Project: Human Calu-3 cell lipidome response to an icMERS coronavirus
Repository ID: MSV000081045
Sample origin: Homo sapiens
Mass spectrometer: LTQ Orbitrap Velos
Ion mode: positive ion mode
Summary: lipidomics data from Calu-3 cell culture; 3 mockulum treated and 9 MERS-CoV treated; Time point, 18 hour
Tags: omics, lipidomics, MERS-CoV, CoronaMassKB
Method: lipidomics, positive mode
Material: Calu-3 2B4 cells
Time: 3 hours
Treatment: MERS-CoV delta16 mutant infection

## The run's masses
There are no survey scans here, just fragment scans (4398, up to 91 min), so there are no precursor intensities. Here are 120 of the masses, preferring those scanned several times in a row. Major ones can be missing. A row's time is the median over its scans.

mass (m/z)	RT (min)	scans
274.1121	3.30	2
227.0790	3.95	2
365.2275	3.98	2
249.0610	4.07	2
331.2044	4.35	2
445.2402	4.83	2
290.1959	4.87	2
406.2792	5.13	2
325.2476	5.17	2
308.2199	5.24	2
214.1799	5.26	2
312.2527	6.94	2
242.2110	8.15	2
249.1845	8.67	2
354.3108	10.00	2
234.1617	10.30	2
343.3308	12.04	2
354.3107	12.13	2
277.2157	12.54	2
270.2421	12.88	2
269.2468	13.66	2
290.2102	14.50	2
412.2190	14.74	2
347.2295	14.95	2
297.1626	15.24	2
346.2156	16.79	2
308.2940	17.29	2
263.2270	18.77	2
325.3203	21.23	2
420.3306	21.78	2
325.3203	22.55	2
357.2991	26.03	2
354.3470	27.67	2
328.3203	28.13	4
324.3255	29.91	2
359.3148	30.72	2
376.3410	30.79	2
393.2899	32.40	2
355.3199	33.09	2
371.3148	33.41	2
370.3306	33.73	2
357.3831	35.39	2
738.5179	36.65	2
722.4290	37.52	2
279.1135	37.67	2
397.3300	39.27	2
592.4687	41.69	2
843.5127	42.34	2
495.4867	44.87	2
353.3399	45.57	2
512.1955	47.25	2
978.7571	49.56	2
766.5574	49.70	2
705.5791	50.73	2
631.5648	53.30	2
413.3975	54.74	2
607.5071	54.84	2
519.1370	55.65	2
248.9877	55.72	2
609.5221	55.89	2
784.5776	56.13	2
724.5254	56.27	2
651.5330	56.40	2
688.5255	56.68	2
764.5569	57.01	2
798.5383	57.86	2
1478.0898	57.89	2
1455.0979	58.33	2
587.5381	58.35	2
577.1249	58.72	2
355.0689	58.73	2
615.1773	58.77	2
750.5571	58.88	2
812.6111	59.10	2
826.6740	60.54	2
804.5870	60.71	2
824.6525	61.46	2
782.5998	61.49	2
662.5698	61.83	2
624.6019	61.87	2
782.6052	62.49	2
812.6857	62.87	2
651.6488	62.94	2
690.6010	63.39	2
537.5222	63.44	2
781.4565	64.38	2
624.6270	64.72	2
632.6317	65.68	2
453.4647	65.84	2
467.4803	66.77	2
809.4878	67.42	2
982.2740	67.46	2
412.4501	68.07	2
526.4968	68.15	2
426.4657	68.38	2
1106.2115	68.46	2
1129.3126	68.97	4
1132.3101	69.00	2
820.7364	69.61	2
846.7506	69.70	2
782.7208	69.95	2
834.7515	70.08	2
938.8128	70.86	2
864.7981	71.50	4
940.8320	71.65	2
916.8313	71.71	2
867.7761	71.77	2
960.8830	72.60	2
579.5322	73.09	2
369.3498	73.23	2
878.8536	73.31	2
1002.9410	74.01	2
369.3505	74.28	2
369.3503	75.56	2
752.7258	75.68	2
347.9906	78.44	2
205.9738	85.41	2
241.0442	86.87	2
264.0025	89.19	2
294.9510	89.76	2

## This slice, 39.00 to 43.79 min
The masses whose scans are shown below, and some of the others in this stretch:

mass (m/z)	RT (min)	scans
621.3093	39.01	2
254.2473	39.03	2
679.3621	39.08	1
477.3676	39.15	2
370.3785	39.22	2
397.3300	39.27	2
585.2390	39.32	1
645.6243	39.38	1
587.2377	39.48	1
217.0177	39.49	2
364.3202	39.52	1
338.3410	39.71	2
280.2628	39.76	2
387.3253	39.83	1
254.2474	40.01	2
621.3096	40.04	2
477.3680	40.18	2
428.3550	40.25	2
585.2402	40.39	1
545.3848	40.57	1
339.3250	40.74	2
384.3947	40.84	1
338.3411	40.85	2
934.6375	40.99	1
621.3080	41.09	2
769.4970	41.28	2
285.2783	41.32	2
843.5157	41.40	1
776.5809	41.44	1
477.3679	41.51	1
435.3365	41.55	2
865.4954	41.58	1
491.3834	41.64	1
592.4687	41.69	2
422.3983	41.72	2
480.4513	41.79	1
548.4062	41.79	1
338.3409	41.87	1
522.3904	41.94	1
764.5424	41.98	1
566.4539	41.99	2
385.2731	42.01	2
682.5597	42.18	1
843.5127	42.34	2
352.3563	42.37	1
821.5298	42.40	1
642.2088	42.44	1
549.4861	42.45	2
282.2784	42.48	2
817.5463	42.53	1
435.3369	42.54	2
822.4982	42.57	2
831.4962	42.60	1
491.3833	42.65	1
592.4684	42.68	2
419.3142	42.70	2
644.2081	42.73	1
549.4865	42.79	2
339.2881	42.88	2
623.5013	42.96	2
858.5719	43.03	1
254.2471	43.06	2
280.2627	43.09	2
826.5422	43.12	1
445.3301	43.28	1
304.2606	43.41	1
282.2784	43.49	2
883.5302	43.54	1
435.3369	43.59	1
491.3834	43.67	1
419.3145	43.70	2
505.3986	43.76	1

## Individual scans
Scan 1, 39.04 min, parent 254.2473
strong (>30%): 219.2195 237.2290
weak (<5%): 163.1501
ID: The ion is C16H32NO+. A better scan would help confirm this. Much of the strong signal is not assigned to this ion.

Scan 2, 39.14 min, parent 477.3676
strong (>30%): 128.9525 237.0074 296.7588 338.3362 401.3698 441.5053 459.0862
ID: The ion is C28H49N2O4+. A better scan would help confirm this.

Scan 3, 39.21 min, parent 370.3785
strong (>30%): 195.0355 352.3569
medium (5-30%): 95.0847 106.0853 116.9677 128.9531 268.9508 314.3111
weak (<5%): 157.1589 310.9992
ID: By mass alone: 106.0853 C4H12NO2+, 95.0847 C7H11+. No formula scored well. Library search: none.

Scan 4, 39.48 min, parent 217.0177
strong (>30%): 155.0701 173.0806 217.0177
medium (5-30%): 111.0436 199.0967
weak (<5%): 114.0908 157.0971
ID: No formula scored well. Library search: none.

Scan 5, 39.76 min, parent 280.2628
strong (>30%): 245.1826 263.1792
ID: The ion is C18H34NO+. A better scan would help confirm this. Much of the strong signal is not assigned to this ion.

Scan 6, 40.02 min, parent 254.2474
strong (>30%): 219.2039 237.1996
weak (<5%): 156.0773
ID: The ion is C16H32NO+. A better scan would help confirm this. Much of the strong signal is not assigned to this ion.

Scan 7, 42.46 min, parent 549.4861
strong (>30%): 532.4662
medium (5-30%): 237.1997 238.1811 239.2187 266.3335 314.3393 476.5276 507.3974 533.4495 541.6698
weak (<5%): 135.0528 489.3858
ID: The ion is C35H65O4+. A better scan would help confirm this.

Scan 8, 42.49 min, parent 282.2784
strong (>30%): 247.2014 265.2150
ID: The ion is C18H36NO+. A better scan would help confirm this. Much of the strong signal is not assigned to this ion.

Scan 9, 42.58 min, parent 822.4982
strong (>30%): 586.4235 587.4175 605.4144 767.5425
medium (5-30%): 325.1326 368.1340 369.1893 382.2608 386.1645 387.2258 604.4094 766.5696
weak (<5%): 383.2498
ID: C48H69N3NaO7+; most likely C48H69N3O7 as [M+Na]+. No structure assigned. A better scan would help confirm this.
Assigned peaks:
- 325.1326: C22H17N2O+
- 368.1340: C18H21N2NaO5+•
- 383.2498: C18H36N2NaO5+
- 386.1645: C27H20N3+
Candidates for C48H69N3O7 [M+Na]+, with the chance of each:
- 5% CC(C)(C)c1cc(Cn2c(=O)n(Cc3cc(C(C)(C)C)c(O)c(C(C)(C)C)c3)c(=O)n(Cc3cc(C(C)(C)C)c(O)c(C(C)(C)CO)c3)c2=O)cc(C(C)(C)C)c1O (in silico)
- 3% CC(C)(C)c1cc(Cn2c(=O)n(Cc3cc(C(C)(C)C)c(O)c(C(C)(C)C)c3)c(=O)n(C(O)c3cc(C(C)(C)C)c(O)c(C(C)(C)C)c3)c2=O)cc(C(C)(C)C)c1O (in silico)
- 3% CC(C)(C)c1cc(Cn2c(=O)n(Cc3cc(C(C)(C)C)c(O)c(C(C)(C)C)c3)c(=O)n(Cc3cc(C(C)(C)C)c(O)c(C(C)(C)C)c3O)c2=O)cc(C(C)(C)C)c1O (in silico)
- 89% other

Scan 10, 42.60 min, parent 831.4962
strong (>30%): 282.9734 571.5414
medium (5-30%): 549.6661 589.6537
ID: The ion is C41H77NaO13P+. A better scan would help confirm this.

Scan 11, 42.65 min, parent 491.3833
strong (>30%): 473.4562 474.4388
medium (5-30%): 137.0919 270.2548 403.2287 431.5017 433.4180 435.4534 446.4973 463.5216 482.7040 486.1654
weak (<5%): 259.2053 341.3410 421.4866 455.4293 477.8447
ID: Ion formula probably C29H51N2O4+. A better scan would help confirm this.

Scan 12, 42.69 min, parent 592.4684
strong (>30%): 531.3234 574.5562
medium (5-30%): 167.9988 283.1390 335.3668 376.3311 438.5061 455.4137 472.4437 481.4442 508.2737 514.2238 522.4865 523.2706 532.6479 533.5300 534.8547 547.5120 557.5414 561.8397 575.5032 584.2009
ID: The ion is C32H67NO6P+. A better scan would help confirm this.

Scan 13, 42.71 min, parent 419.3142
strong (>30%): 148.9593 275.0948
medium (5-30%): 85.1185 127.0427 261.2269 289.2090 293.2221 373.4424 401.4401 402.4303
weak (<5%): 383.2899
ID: The ion is C26H43O4+. A better scan would help confirm this. Much of the strong signal is not assigned to this ion.

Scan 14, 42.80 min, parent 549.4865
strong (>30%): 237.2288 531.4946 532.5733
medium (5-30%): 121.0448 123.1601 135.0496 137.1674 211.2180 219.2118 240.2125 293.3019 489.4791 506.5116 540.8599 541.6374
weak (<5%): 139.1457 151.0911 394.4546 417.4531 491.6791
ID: Ion formula probably C35H65O4+. A better scan would help confirm this.

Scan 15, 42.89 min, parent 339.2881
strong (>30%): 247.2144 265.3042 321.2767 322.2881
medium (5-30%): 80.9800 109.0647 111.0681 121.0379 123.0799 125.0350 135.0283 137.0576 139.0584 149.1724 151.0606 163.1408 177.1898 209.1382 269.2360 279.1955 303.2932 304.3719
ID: The ion is C21H39O3+. A better scan would help confirm this.

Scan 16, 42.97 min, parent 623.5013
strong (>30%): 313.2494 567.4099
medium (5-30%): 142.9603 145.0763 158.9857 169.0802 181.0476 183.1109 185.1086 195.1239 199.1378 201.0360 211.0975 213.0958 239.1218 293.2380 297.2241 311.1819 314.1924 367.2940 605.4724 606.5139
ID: The ion is C41H67O4+. A better scan would help confirm this. Much of the strong signal is not assigned to this ion.

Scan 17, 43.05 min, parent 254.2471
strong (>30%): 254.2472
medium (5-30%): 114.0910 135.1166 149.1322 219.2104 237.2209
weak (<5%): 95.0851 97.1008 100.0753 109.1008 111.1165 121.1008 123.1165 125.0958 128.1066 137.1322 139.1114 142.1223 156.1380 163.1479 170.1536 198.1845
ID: A weak lead: FA 16:1 amide, C16H31NO, [M+H]+.
Assigned peaks:
- 95.0851: C7H11+
- 97.1008: C7H13+
- 100.0753: C5H10NO+
- 109.1008: C8H13+
- 111.1165: C8H15+
- 114.0910: C6H12NO+
- 121.1008: C9H13+
- 123.1165: C9H15+
- 125.0958: C8H13O+
- 128.1066: C7H14NO+
- 135.1166: C10H15+
- 137.1322: C10H17+
- 139.1114: C9H15O+
- 142.1223: C8H16NO+
- 156.1380: C9H18NO+
- 170.1536: C10H20NO+
- 198.1845: C12H24NO+
- 219.2104: C16H27+
- 237.2209: C16H29O+
- 254.2472: C16H32NO+ precursor

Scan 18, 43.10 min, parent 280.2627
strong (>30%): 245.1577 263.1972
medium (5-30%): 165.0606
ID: The ion is C18H34NO+. A better scan would help confirm this. Much of the strong signal is not assigned to this ion.

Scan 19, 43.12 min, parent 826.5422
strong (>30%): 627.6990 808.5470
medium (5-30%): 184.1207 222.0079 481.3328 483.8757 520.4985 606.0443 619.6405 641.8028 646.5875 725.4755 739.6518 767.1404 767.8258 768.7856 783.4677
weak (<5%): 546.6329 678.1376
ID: Ion formula probably C41H81NO13P+. Another ion of the same compound would help confirm this. Much of the strong signal is not assigned to this ion.

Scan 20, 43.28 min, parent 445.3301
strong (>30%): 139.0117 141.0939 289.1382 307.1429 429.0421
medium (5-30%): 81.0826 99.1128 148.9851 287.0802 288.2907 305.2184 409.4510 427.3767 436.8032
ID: Ion formula probably C28H45O4+. A better scan would help confirm this. Much of the strong signal is not assigned to this ion.

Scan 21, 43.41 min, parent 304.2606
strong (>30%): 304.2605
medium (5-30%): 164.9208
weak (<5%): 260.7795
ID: The ion is C18H35NNaO+. Another ion of the same compound would help confirm this.

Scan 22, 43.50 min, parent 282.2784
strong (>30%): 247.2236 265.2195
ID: Ion formula probably C18H36NO+. A better scan would help confirm this. Much of the strong signal is not assigned to this ion.

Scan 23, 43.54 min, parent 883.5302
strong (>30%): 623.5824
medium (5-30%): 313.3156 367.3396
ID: The ion is C47H80O13P+. A better scan would help confirm this. Much of the strong signal is not assigned to this ion.

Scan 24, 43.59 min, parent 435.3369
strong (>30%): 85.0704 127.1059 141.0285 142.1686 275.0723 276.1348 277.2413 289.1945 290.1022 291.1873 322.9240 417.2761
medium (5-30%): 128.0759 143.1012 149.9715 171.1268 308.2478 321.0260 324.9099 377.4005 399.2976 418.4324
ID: By mass alone: 141.0285 C5H5N2O3+. No formula scored well. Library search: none.

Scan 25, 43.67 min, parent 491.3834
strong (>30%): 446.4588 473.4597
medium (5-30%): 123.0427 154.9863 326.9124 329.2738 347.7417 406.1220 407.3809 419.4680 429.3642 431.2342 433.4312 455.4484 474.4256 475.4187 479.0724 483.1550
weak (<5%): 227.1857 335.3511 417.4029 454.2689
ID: Ion formula probably C29H51N2O4+. A better scan would help confirm this.

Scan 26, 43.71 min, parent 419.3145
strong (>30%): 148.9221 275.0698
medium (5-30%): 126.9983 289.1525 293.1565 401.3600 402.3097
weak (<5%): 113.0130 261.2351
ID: The ion is C26H43O4+. A better scan would help confirm this. Much of the strong signal is not assigned to this ion.

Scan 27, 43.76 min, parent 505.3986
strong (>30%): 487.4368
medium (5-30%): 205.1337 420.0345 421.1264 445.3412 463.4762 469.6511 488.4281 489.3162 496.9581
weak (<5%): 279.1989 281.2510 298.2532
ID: Ion formula probably C30H53N2O4+. A better scan would help confirm this.

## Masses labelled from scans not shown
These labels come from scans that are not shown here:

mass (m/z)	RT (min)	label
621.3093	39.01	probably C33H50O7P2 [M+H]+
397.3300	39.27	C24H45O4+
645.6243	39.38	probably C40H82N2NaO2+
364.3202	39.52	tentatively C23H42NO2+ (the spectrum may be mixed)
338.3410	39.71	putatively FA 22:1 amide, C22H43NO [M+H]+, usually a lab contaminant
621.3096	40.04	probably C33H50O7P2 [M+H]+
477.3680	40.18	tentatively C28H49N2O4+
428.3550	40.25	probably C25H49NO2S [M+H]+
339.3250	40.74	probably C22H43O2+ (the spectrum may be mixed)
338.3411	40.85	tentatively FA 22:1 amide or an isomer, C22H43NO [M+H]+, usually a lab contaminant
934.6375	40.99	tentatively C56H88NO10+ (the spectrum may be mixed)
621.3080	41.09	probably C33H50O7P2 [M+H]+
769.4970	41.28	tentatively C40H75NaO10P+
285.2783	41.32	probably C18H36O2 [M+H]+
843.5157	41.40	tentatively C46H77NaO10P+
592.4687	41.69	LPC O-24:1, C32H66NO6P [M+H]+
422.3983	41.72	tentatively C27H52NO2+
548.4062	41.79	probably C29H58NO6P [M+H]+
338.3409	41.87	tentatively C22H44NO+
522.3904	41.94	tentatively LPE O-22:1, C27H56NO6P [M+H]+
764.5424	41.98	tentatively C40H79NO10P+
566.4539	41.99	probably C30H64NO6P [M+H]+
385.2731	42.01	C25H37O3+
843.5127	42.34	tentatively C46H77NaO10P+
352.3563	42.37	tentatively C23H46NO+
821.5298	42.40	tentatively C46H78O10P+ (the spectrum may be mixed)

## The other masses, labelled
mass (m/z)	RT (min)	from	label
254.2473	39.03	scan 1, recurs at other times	probably C16H32NO+ (the spectrum may be mixed) (perhaps background, or a peak's tail)
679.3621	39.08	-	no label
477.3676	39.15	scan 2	probably C28H49N2O4+
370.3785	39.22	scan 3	no label
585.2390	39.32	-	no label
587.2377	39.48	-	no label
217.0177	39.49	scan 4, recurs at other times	no label (perhaps background, or a peak's tail)
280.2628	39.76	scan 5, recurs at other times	probably C18H34NO+ (the spectrum may be mixed) (perhaps background, or a peak's tail)
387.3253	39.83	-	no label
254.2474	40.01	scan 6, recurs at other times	probably C16H32NO+ (the spectrum may be mixed) (perhaps background, or a peak's tail)
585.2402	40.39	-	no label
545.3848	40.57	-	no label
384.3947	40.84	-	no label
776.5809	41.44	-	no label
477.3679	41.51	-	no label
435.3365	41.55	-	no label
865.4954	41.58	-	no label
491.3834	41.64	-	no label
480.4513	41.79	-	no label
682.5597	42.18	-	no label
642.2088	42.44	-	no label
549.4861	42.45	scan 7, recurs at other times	probably C35H65O4+ (perhaps background, or a peak's tail)
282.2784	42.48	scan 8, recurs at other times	probably C18H36NO+ (the spectrum may be mixed) (perhaps background, or a peak's tail)
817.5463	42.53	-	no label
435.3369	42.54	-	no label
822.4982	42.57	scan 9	probably C48H69N3O7 [M+Na]+
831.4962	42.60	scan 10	probably C41H77NaO13P+
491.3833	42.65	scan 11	tentatively C29H51N2O4+
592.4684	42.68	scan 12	probably C32H67NO6P+
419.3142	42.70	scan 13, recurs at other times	probably C26H43O4+ (the spectrum may be mixed) (perhaps background, or a peak's tail)
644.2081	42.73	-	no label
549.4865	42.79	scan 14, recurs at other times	tentatively C35H65O4+ (perhaps background, or a peak's tail)
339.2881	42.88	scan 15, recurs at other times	probably C21H39O3+ (perhaps background, or a peak's tail)
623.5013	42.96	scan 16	probably C41H67O4+ (the spectrum may be mixed)
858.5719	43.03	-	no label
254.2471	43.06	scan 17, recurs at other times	tentatively FA 16:1 amide, C16H31NO [M+H]+, usually a lab contaminant (perhaps background, or a peak's tail)
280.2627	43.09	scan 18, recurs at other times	probably C18H34NO+ (the spectrum may be mixed) (perhaps background, or a peak's tail)
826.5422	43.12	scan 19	tentatively C41H81NO13P+ (the spectrum may be mixed)
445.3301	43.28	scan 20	tentatively C28H45O4+ (the spectrum may be mixed)
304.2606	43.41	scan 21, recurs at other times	probably C18H35NNaO+ (perhaps background, or a peak's tail)
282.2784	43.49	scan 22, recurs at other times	tentatively C18H36NO+ (the spectrum may be mixed) (perhaps background, or a peak's tail)
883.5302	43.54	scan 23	probably C47H80O13P+ (the spectrum may be mixed)
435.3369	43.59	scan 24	no label
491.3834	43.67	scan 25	tentatively C29H51N2O4+
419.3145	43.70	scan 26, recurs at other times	probably C26H43O4+ (the spectrum may be mixed) (perhaps background, or a peak's tail)
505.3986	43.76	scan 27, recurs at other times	tentatively C30H53N2O4+ (perhaps background, or a peak's tail)